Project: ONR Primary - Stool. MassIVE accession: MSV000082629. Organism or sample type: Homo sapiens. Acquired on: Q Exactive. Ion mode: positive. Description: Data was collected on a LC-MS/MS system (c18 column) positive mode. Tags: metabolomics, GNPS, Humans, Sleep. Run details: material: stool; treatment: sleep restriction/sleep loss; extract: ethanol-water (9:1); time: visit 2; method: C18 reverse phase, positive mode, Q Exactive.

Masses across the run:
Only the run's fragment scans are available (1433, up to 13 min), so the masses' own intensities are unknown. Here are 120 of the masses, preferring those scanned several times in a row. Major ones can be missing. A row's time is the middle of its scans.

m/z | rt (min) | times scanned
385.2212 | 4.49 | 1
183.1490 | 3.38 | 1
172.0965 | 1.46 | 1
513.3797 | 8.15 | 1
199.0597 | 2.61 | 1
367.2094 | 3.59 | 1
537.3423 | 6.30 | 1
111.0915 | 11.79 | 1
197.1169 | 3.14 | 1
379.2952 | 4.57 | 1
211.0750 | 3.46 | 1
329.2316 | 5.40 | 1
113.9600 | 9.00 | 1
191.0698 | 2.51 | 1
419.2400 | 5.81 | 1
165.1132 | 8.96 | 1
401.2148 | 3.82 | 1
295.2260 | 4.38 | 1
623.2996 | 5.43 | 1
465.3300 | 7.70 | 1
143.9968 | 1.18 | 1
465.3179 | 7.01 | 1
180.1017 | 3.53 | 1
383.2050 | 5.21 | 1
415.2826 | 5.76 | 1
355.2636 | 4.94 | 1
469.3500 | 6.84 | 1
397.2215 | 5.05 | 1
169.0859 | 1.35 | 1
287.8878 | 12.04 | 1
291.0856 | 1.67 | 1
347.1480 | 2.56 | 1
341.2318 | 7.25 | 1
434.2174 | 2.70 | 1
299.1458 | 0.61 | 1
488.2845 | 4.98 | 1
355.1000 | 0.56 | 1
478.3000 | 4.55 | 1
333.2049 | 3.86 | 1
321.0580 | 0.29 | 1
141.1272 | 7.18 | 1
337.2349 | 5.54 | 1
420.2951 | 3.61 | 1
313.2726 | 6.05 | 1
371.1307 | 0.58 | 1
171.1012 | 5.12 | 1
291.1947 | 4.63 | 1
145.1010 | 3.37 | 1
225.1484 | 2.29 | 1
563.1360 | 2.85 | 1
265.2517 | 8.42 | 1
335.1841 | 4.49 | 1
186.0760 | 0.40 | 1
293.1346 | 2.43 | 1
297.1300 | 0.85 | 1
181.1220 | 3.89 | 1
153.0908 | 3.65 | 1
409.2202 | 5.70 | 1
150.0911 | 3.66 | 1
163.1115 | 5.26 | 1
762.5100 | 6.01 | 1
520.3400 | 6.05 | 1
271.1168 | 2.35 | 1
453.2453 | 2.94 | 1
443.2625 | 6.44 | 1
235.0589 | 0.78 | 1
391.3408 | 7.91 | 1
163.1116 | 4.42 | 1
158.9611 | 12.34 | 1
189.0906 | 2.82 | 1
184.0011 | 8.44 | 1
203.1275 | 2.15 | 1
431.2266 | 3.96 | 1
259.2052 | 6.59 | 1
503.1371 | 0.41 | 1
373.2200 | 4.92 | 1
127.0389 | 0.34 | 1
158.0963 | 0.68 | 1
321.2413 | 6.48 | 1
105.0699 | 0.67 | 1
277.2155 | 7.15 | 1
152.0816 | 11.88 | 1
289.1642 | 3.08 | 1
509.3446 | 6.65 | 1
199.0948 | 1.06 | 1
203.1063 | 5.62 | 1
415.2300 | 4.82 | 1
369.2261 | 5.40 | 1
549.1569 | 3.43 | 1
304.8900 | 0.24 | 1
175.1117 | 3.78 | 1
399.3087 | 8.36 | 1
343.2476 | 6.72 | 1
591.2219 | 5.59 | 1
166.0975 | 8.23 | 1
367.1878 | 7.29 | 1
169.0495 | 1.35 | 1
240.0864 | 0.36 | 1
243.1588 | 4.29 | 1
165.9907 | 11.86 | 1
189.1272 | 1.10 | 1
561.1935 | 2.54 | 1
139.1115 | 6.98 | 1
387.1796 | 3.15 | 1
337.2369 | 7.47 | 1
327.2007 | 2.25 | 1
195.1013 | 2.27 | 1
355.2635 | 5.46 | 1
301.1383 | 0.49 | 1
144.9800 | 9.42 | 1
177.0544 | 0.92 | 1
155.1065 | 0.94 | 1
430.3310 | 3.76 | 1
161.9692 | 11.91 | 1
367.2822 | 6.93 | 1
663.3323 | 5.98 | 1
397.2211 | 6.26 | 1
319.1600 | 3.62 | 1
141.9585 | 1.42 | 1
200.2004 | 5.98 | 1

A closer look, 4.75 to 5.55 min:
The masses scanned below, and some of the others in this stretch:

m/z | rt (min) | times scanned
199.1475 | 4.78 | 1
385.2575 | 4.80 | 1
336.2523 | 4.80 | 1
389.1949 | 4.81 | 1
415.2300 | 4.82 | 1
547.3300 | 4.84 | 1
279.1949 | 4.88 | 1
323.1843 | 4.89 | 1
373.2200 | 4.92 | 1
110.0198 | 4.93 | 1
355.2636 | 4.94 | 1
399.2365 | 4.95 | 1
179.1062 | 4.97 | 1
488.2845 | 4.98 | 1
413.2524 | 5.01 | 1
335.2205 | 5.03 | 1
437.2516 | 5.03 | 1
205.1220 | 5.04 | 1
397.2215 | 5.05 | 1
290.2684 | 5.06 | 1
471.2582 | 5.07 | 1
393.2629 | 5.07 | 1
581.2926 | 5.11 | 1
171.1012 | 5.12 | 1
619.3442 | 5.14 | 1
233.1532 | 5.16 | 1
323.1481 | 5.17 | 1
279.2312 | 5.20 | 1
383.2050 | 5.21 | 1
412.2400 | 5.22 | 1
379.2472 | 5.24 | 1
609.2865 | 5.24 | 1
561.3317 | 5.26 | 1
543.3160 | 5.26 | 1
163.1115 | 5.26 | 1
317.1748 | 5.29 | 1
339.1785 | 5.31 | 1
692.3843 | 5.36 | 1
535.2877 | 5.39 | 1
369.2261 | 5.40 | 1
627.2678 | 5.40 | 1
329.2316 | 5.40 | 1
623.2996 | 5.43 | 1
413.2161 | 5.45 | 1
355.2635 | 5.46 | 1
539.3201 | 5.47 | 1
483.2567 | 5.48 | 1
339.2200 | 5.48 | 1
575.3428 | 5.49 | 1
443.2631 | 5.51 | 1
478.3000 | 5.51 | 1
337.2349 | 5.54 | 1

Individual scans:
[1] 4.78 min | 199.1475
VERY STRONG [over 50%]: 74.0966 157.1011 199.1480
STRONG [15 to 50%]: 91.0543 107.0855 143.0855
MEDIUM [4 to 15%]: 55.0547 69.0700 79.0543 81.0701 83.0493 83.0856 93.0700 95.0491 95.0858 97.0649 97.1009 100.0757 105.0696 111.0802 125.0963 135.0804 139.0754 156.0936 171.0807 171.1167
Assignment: The ion is C15H19+. Confidence 0.99.
Peaks:
  199.1480 = C15H19+ (precursor)
  171.1167 = C13H15+ (C2H4 lost)
  157.1011 = C12H13+ (C3H6 lost)
  156.0936 = C12H12+•
  143.0855 = C11H11+ (C4H8 lost)
  107.0855 = C8H11+ (C7H8 lost)
  105.0696 = C8H9+ (C7H10 lost)
  97.1009 = C7H13+
  95.0858 = C7H11+
  93.0700 = C7H9+
  91.0543 = C7H7+
  83.0856 = C6H11+
  81.0701 = C6H9+
  79.0543 = C6H7+
  69.0700 = C5H9+
  55.0547 = C4H7+

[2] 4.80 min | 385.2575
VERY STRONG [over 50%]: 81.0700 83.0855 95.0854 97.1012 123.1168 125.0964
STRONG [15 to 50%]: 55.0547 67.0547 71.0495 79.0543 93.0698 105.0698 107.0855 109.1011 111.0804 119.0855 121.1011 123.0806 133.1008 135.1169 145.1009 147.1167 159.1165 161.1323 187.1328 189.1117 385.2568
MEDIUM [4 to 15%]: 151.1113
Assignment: Best ion formula, uncertain: C21H37O6+. Confidence 0.81.
Peaks:
  385.2568 = C21H37O6+ (precursor)
  189.1117 = C9H17O4+
  187.1328 = C10H19O3+
  161.1323 = C12H17+
  159.1165 = C12H15+
  151.1113 = C10H15O+
  147.1167 = C11H15+
  145.1009 = C11H13+
  135.1169 = C10H15+
  133.1008 = C10H13+
  125.0964 = C8H13O+
  123.1168 = C9H15+
  123.0806 = C8H11O+
  121.1011 = C9H13+
  119.0855 = C9H11+
  111.0804 = C7H11O+
  109.1011 = C8H13+
  107.0855 = C8H11+
  105.0698 = C8H9+
  97.1012 = C7H13+
  95.0854 = C7H11+
  93.0698 = C7H9+
  83.0855 = C6H11+
  81.0700 = C6H9+
  79.0543 = C6H7+
  71.0495 = C4H7O+
  67.0547 = C5H7+
  55.0547 = C4H7+

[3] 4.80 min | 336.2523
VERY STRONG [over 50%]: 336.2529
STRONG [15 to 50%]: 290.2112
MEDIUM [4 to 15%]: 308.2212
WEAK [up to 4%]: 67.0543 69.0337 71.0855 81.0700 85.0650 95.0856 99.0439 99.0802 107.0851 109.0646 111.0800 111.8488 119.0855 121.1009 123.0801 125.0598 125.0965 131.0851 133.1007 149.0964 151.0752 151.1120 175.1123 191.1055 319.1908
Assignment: Best ion formula, uncertain: C20H34NO3+. Confidence 0.89.
Peaks:
  336.2529 = C20H34NO3+ (precursor)
  308.2212 = C18H30NO3+ (C2H4 lost)
  290.2112 = C18H28NO2+ (C2H6O lost)
  175.1123 = C12H15O+
  151.1120 = C10H15O+
  151.0752 = C9H11O2+
  149.0964 = C10H13O+
  133.1007 = C10H13+
  131.0851 = C10H11+
  125.0965 = C8H13O+
  125.0598 = C7H9O2+
  123.0801 = C8H11O+
  121.1009 = C9H13+
  119.0855 = C9H11+
  111.0800 = C7H11O+
  109.0646 = C7H9O+
  107.0851 = C8H11+
  99.0802 = C6H11O+
  99.0439 = C5H7O2+
  95.0856 = C7H11+
  85.0650 = C5H9O+
  81.0700 = C6H9+
  71.0855 = C5H11+
  69.0337 = C4H5O+
  67.0543 = C5H7+

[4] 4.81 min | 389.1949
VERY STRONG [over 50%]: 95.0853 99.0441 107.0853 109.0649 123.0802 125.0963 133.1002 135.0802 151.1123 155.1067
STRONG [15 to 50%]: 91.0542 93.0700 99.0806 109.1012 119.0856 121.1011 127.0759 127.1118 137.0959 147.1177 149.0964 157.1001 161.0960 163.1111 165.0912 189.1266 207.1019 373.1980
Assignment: Best ion formula, uncertain: C22H29O6+. Confidence 0.71.
Peaks:
  207.1019 = C12H15O3+
  189.1266 = C13H17O+
  165.0912 = C10H13O2+
  163.1111 = C11H15O+
  161.0960 = C11H13O+
  155.1067 = C9H15O2+
  151.1123 = C10H15O+
  149.0964 = C10H13O+
  147.1177 = C11H15+
  137.0959 = C9H13O+
  135.0802 = C9H11O+
  133.1002 = C10H13+
  127.1118 = C8H15O+
  127.0759 = C7H11O2+
  125.0963 = C8H13O+
  123.0802 = C8H11O+
  121.1011 = C9H13+
  119.0856 = C9H11+
  109.1012 = C8H13+
  109.0649 = C7H9O+
  107.0853 = C8H11+
  99.0806 = C6H11O+
  99.0441 = C5H7O2+
  95.0853 = C7H11+
  93.0700 = C7H9+
  91.0542 = C7H7+

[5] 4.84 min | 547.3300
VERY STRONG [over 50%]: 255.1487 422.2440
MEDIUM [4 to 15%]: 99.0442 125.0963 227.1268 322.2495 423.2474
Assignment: Ion C32H43N4O4+, likely [M+H]+ of C32H42N4O4; structure open. Confidence 0.76. Class: Tetrapyrroles and derivatives.
Peaks:
  422.2440 = C25H32N3O3+
  322.2495 = C18H32N3O2+
  255.1487 = C16H19N2O+
  227.1268 = C12H19O4+
  125.0963 = C8H13O+
  99.0442 = C5H7O2+

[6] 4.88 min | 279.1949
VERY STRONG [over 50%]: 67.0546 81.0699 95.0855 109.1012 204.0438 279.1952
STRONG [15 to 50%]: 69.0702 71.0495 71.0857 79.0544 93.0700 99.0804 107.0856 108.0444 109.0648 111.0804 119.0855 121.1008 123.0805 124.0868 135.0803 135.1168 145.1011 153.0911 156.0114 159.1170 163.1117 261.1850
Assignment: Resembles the [M+H]+ spectrum of FA 18:4 (m/z 277.2162); the precursor differs by +O -CH2. So [M+H]+ of C17H26O3. The scaffold is a hypothesis.
Peaks:
  279.1952 = C17H27O3+ (precursor)
  261.1850 = C17H25O2+ (H2O lost)
  163.1117 = C11H15O+
  159.1170 = C12H15+
  153.0911 = C9H13O2+
  145.1011 = C11H13+
  135.1168 = C10H15+
  135.0803 = C9H11O+
  123.0805 = C8H11O+
  121.1008 = C9H13+
  119.0855 = C9H11+
  111.0804 = C7H11O+
  109.1012 = C8H13+
  109.0648 = C7H9O+
  107.0856 = C8H11+
  95.0855 = C7H11+
  93.0700 = C7H9+
  81.0699 = C6H9+
  79.0544 = C6H7+
  71.0857 = C5H11+
  71.0495 = C4H7O+
  69.0702 = C5H9+
  67.0546 = C5H7+

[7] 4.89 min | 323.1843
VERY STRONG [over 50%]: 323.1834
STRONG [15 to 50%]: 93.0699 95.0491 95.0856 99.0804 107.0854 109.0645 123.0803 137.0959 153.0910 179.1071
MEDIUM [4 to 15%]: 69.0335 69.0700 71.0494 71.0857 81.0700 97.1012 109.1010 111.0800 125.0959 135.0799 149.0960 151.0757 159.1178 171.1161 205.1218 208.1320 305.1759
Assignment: Best ion formula, uncertain: C18H27O5+. Another ion of the same compound would help confirm this. Confidence 0.76.
Peaks:
  323.1834 = C18H27O5+ (precursor)
  205.1218 = C13H17O2+
  179.1071 = C11H15O2+
  171.1161 = C13H15+
  159.1178 = C12H15+
  153.0910 = C9H13O2+
  151.0757 = C9H11O2+
  149.0960 = C10H13O+
  137.0959 = C9H13O+
  135.0799 = C9H11O+
  125.0959 = C8H13O+
  123.0803 = C8H11O+
  111.0800 = C7H11O+
  109.1010 = C8H13+
  109.0645 = C7H9O+
  107.0854 = C8H11+
  99.0804 = C6H11O+
  97.1012 = C7H13+
  95.0856 = C7H11+
  95.0491 = C6H7O+
  93.0699 = C7H9+
  81.0700 = C6H9+
  71.0857 = C5H11+
  71.0494 = C4H7O+
  69.0700 = C5H9+
  69.0335 = C4H5O+

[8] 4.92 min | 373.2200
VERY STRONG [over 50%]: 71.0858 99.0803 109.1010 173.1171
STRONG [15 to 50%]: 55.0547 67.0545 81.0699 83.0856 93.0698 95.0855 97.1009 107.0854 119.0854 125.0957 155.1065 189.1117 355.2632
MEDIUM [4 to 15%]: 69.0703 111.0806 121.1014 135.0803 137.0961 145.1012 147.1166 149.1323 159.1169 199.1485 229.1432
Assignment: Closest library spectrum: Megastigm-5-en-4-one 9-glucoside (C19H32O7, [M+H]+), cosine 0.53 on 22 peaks; too weak to name it. By mass alone: 173.1171 C9H17O3+, 159.1169 C12H15+, 155.1065 C9H15O2+, 149.1323 C11H17+, 147.1166 C11H15+, 145.1012 C11H13+, 137.0961 C9H13O+, 135.0803 C9H11O+, 125.0957 C8H13O+, 121.1014 C9H13+, 119.0854 C9H11+, 111.0806 C7H11O+, 109.1010 C8H13+, 107.0854 C8H11+, 99.0803 C6H11O+, 97.1009 C7H13+, 95.0855 C7H11+, 93.0698 C7H9+, 83.0856 C6H11+, 81.0699 C6H9+, 71.0858 C5H11+, 69.0703 C5H9+, 67.0545 C5H7+, 55.0547 C4H7+.

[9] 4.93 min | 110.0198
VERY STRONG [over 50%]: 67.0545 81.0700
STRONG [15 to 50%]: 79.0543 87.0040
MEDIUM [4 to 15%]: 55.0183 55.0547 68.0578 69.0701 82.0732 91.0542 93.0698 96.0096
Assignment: Likely inorganic or metal-containing ion. This scan alone may not settle the call. Confidence 0.90.

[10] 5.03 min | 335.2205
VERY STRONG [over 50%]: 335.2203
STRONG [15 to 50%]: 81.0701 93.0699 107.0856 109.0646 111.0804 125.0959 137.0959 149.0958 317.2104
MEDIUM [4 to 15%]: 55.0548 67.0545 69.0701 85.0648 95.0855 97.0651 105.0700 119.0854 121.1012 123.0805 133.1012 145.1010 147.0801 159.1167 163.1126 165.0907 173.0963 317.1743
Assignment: Best ion formula, uncertain: C18H32NaO4+. Confidence 0.56.
Peaks:
  335.2203 = C18H32NaO4+ (precursor)
  173.0963 = C12H13O+
  165.0907 = C10H13O2+
  163.1126 = C11H15O+
  159.1167 = C12H15+
  149.0958 = C10H13O+
  147.0801 = C10H11O+
  145.1010 = C11H13+
  137.0959 = C9H13O+
  133.1012 = C10H13+
  125.0959 = C8H13O+
  123.0805 = C8H11O+
  121.1012 = C9H13+
  119.0854 = C9H11+
  111.0804 = C7H11O+
  109.0646 = C7H9O+
  107.0856 = C8H11+
  105.0700 = C8H9+
  97.0651 = C6H9O+
  95.0855 = C7H11+
  93.0699 = C7H9+
  85.0648 = C5H9O+
  81.0701 = C6H9+
  69.0701 = C5H9+
  67.0545 = C5H7+
  55.0548 = C4H7+

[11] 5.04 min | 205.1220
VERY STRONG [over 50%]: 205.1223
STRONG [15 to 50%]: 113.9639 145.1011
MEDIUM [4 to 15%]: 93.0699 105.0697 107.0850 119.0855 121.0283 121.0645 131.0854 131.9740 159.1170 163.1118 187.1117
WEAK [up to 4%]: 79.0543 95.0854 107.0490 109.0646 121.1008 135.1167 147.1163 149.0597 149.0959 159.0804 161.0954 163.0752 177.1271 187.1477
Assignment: The ion is C13H17O2+. Confidence 0.99.
Peaks:
  205.1223 = C13H17O2+ (precursor)
  187.1117 = C13H15O+ (H2O lost)
  177.1271 = C12H17O+ (CO lost)
  163.1118 = C11H15O+ (C2H2O lost)
  163.0752 = C10H11O2+ (C3H6 lost)
  161.0954 = C11H13O+ (C2H4O lost)
  159.1170 = C12H15+ (CH2O2 lost)
  159.0804 = C11H11O+ (C2H6O lost)
  149.0959 = C10H13O+ (C3H4O lost)
  149.0597 = C9H9O2+ (C4H8 lost)
  147.1163 = C11H15+ (C2H2O2 lost)
  145.1011 = C11H13+ (C2H4O2 lost)
  135.1167 = C10H15+ (C3H2O2 lost)
  131.0854 = C10H11+ (C3H6O2 lost)
  121.1008 = C9H13+ (C4H4O2 lost)
  121.0645 = C8H9O+ (C5H8O lost)
  121.0283 = C7H5O2+ (C6H12 lost)
  119.0855 = C9H11+ (C4H6O2 lost)
  109.0646 = C7H9O+ (C6H8O lost)
  107.0850 = C8H11+ (C5H6O2 lost)
  107.0490 = C7H7O+ (C6H10O lost)
  105.0697 = C8H9+
  95.0854 = C7H11+
  93.0699 = C7H9+
  79.0543 = C6H7+

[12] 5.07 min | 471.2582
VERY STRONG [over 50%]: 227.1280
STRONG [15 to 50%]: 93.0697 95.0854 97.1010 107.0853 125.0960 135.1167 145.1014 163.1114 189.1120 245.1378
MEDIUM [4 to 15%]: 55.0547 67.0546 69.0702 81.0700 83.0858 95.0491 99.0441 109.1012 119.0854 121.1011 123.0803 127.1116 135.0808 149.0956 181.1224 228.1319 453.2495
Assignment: Best ion formula, uncertain: C24H39O9+. Confidence 0.89.
Peaks:
  453.2495 = C24H37O8+ (H2O lost)
  245.1378 = C12H21O5+
  227.1280 = C12H19O4+
  189.1120 = C9H17O4+
  181.1224 = C11H17O2+
  163.1114 = C11H15O+
  149.0956 = C10H13O+
  145.1014 = C11H13+
  135.1167 = C10H15+
  135.0808 = C9H11O+
  127.1116 = C8H15O+
  125.0960 = C8H13O+
  123.0803 = C8H11O+
  121.1011 = C9H13+
  119.0854 = C9H11+
  109.1012 = C8H13+
  107.0853 = C8H11+
  99.0441 = C5H7O2+
  97.1010 = C7H13+
  95.0854 = C7H11+
  95.0491 = C6H7O+
  93.0697 = C7H9+
  83.0858 = C6H11+
  81.0700 = C6H9+
  69.0702 = C5H9+
  67.0546 = C5H7+
  55.0547 = C4H7+

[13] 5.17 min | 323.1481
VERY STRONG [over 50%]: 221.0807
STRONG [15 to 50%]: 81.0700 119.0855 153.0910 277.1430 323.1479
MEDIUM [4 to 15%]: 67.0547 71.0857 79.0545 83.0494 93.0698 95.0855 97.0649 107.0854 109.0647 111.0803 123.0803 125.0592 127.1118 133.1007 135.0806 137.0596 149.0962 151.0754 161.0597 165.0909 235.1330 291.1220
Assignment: Ion C17H23O6+, likely [M+H]+ of C17H22O6; structure open. Confidence 0.74.
Peaks:
  323.1479 = C17H23O6+ (precursor)
  291.1220 = C16H19O5+ (CH4O lost)
  277.1430 = C16H21O4+ (CH2O2 lost)
  235.1330 = C14H19O3+ (C3H4O3 lost)
  221.0807 = C12H13O4+
  165.0909 = C10H13O2+
  161.0597 = C10H9O2+
  153.0910 = C9H13O2+
  151.0754 = C9H11O2+
  149.0962 = C10H13O+
  137.0596 = C8H9O2+
  135.0806 = C9H11O+
  133.1007 = C10H13+
  127.1118 = C8H15O+
  125.0592 = C7H9O2+
  123.0803 = C8H11O+
  119.0855 = C9H11+
  111.0803 = C7H11O+
  109.0647 = C7H9O+
  107.0854 = C8H11+
  97.0649 = C6H9O+
  95.0855 = C7H11+
  93.0698 = C7H9+
  83.0494 = C5H7O+
  81.0700 = C6H9+
  79.0545 = C6H7+
  71.0857 = C5H11+
  67.0547 = C5H7+

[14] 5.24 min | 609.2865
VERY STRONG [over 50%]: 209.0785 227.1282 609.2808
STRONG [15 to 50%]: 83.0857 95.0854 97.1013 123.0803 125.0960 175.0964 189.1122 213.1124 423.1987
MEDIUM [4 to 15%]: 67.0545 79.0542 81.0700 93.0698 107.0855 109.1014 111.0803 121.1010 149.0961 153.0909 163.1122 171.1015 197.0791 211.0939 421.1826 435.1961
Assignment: Formula candidates: C29H46NaO12+ 0.11. By mass alone: 171.1015 C9H15O3+, 163.1122 C11H15O+, 149.0961 C10H13O+, 125.0960 C8H13O+, 123.0803 C8H11O+, 121.1010 C9H13+, 111.0803 C7H11O+, 109.1014 C8H13+, 107.0855 C8H11+, 97.1013 C7H13+, 95.0854 C7H11+, 93.0698 C7H9+, 83.0857 C6H11+, 81.0700 C6H9+, 79.0542 C6H7+, 67.0545 C5H7+.

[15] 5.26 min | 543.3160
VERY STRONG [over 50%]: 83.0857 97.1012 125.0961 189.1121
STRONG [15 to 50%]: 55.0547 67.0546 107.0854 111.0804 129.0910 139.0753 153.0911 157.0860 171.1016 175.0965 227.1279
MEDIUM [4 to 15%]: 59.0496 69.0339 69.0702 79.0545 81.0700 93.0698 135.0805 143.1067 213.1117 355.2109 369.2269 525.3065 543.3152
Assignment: Best ion formula, uncertain: C28H47O10+. Confidence 0.88.
Peaks:
  543.3152 = C28H47O10+ (precursor)
  525.3065 = C28H45O9+ (H2O lost)
  369.2269 = C20H33O6+
  355.2109 = C19H31O6+
  227.1279 = C12H19O4+
  213.1117 = C11H17O4+
  189.1121 = C9H17O4+
  175.0965 = C8H15O4+
  171.1016 = C9H15O3+
  157.0860 = C8H13O3+
  153.0911 = C9H13O2+
  143.1067 = C8H15O2+
  139.0753 = C8H11O2+
  135.0805 = C9H11O+
  129.0910 = C7H13O2+
  125.0961 = C8H13O+
  111.0804 = C7H11O+
  107.0854 = C8H11+
  97.1012 = C7H13+
  93.0698 = C7H9+
  83.0857 = C6H11+
  81.0700 = C6H9+
  79.0545 = C6H7+
  69.0702 = C5H9+
  69.0339 = C4H5O+
  67.0546 = C5H7+
  59.0496 = C3H7O+
  55.0547 = C4H7+

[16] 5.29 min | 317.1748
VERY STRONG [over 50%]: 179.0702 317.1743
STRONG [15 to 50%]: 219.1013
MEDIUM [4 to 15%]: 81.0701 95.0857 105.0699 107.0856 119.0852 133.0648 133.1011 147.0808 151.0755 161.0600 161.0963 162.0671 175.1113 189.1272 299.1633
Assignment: Ion C19H25O4+, likely [M+H]+ of C19H24O4; structure open. Confidence 0.82.
Peaks:
  317.1743 = C19H25O4+ (precursor)
  299.1633 = C19H23O3+ (H2O lost)
  219.1013 = C13H15O3+ (C6H10O lost)
  189.1272 = C13H17O+
  179.0702 = C10H11O3+
  175.1113 = C12H15O+
  161.0963 = C11H13O+
  161.0600 = C10H9O2+
  151.0755 = C9H11O2+
  147.0808 = C10H11O+
  133.1011 = C10H13+
  133.0648 = C9H9O+
  119.0852 = C9H11+
  107.0856 = C8H11+
  105.0699 = C8H9+
  95.0857 = C7H11+
  81.0701 = C6H9+

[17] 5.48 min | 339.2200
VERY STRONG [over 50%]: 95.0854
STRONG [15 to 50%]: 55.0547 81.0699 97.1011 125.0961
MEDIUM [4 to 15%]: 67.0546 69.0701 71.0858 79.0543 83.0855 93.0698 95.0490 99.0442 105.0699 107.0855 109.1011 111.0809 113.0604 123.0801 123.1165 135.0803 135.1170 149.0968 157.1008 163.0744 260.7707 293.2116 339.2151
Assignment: By mass alone: 135.1170 C10H15+, 135.0803 C9H11O+, 125.0961 C8H13O+, 123.1165 C9H15+, 123.0801 C8H11O+, 111.0809 C7H11O+, 109.1011 C8H13+, 107.0855 C8H11+, 105.0699 C8H9+, 99.0442 C5H7O2+, 97.1011 C7H13+, 95.0854 C7H11+, 95.0490 C6H7O+, 93.0698 C7H9+, 83.0855 C6H11+, 81.0699 C6H9+, 79.0543 C6H7+, 71.0858 C5H11+, 69.0701 C5H9+, 67.0546 C5H7+, 55.0547 C4H7+.

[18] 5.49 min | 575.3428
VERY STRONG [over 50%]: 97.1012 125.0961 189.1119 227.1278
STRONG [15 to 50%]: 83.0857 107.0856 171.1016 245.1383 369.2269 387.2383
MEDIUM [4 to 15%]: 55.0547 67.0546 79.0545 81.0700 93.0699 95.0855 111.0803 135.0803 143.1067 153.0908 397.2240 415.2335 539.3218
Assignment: Best ion formula, uncertain: C29H51O11+.
Peaks:
  539.3218 = C29H47O9+ (2 H2O lost)
  415.2335 = C21H35O8+
  387.2383 = C20H35O7+
  369.2269 = C20H33O6+
  245.1383 = C12H21O5+
  227.1278 = C12H19O4+
  189.1119 = C9H17O4+
  171.1016 = C9H15O3+
  153.0908 = C9H13O2+
  143.1067 = C8H15O2+
  135.0803 = C9H11O+
  125.0961 = C8H13O+
  111.0803 = C7H11O+
  107.0856 = C8H11+
  97.1012 = C7H13+
  95.0855 = C7H11+
  93.0699 = C7H9+
  83.0857 = C6H11+
  81.0700 = C6H9+
  79.0545 = C6H7+
  67.0546 = C5H7+
  55.0547 = C4H7+

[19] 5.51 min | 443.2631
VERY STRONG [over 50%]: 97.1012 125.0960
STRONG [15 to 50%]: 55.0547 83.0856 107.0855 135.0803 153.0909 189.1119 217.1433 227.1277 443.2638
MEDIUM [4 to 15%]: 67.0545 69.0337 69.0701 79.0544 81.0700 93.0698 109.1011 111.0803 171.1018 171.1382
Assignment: Best ion formula, uncertain: C23H39O8+. Confidence 0.78.
Peaks:
  443.2638 = C23H39O8+ (precursor)
  227.1277 = C12H19O4+
  217.1433 = C11H21O4+
  189.1119 = C9H17O4+
  171.1382 = C10H19O2+
  171.1018 = C9H15O3+
  153.0909 = C9H13O2+
  135.0803 = C9H11O+
  125.0960 = C8H13O+
  111.0803 = C7H11O+
  109.1011 = C8H13+
  107.0855 = C8H11+
  97.1012 = C7H13+
  93.0698 = C7H9+
  83.0856 = C6H11+
  81.0700 = C6H9+
  79.0544 = C6H7+
  69.0701 = C5H9+
  69.0337 = C4H5O+
  67.0545 = C5H7+
  55.0547 = C4H7+

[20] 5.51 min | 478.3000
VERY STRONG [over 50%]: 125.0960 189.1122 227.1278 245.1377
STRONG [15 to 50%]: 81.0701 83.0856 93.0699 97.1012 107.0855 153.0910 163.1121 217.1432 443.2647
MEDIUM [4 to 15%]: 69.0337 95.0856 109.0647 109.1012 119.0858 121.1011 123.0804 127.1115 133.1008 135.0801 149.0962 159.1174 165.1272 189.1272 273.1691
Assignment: Ion C23H44NO9+, likely [M+NH4]+ of C23H40O9; structure open. Confidence 0.94. Class: Glycerolipids.
Possible structures for C23H40O9 [M+NH4]+ (probability):
  CCOC(=O)CCCCCCCC(=O)OCC(O)COC(=O)CCCCCCCC(=O)O (in silico) (0.08)
  CCOC(=O)CCCCCCCC(=O)OCC(CO)OC(=O)CCCCCCCC(=O)O (in silico) (0.06)
  CCOC(=O)CCCCCCCC(=O)OC(CO)COC(=O)CCCCCCCC(=O)O (in silico) (0.03)
  other (0.83)
Peaks:
  443.2647 = C23H39O8+ (H2O + NH3 lost)
  273.1691 = C14H25O5+
  245.1377 = C12H21O5+
  227.1278 = C12H19O4+
  217.1432 = C11H21O4+
  189.1272 = C13H17O+
  189.1122 = C9H17O4+
  165.1272 = C11H17O+
  163.1121 = C11H15O+
  159.1174 = C12H15+
  153.0910 = C9H13O2+
  149.0962 = C10H13O+
  135.0801 = C9H11O+
  133.1008 = C10H13+
  127.1115 = C8H15O+
  125.0960 = C8H13O+
  123.0804 = C8H11O+
  121.1011 = C9H13+
  119.0858 = C9H11+
  109.1012 = C8H13+
  109.0647 = C7H9O+
  107.0855 = C8H11+
  97.1012 = C7H13+
  95.0856 = C7H11+
  93.0699 = C7H9+
  83.0856 = C6H11+
  81.0701 = C6H9+
  69.0337 = C4H5O+

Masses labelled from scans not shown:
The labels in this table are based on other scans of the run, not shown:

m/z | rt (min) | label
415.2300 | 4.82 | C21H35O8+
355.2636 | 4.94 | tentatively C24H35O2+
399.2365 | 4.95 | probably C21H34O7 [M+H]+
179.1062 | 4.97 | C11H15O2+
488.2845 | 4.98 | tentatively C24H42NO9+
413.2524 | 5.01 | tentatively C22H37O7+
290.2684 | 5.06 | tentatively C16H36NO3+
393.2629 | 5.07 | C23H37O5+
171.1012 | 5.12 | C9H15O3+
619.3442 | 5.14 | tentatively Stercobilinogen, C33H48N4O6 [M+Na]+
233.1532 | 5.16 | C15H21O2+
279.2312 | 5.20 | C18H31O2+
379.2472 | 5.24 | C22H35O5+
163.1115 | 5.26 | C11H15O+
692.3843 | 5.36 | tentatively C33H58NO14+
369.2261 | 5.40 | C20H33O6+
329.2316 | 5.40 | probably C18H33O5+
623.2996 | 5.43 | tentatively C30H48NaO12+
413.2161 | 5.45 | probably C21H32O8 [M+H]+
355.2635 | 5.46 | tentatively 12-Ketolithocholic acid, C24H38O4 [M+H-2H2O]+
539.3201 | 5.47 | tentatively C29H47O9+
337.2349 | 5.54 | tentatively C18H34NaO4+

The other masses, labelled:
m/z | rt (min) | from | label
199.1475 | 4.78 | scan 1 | C15H19+
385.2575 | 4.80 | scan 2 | tentatively C21H37O6+
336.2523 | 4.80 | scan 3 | tentatively C20H34NO3+
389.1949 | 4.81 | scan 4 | tentatively C22H29O6+
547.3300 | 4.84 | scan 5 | probably C32H42N4O4 [M+H]+
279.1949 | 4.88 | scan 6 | probably C17H26O3 [M+H]+
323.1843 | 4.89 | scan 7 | tentatively C18H27O5+
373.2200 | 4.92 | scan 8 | unknown
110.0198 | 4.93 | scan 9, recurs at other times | probably an inorganic or metal-containing ion (perhaps background, or a peak's tail)
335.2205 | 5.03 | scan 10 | tentatively C18H32NaO4+
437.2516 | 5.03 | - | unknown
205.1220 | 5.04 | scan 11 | C13H17O2+
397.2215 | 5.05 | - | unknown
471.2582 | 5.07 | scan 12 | tentatively C24H39O9+
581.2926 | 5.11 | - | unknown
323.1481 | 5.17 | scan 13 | probably C17H22O6 [M+H]+
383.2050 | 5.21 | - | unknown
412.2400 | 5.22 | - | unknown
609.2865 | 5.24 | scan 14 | unknown
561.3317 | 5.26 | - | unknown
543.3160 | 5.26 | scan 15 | tentatively C28H47O10+
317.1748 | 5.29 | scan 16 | probably C19H24O4 [M+H]+
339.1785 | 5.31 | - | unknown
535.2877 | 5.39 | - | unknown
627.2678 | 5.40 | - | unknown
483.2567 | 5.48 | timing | probably [M+Na]+ of the molecule that gives 478.3000 (C23H40O9)
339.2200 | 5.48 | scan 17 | unknown
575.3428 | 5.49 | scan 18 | tentatively C29H51O11+
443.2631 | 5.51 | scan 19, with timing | probably [M+H-H2O]+ of the molecule that gives 478.3000 (C23H40O9)
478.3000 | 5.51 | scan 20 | probably C23H40O9 [M+NH4]+

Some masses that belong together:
- At 5.51 min, 3 masses probably come from one molecule, C23H40O9: 478.3000 [M+NH4]+, 483.2567 [M+Na]+ and 443.2631 [M+H-H2O]+.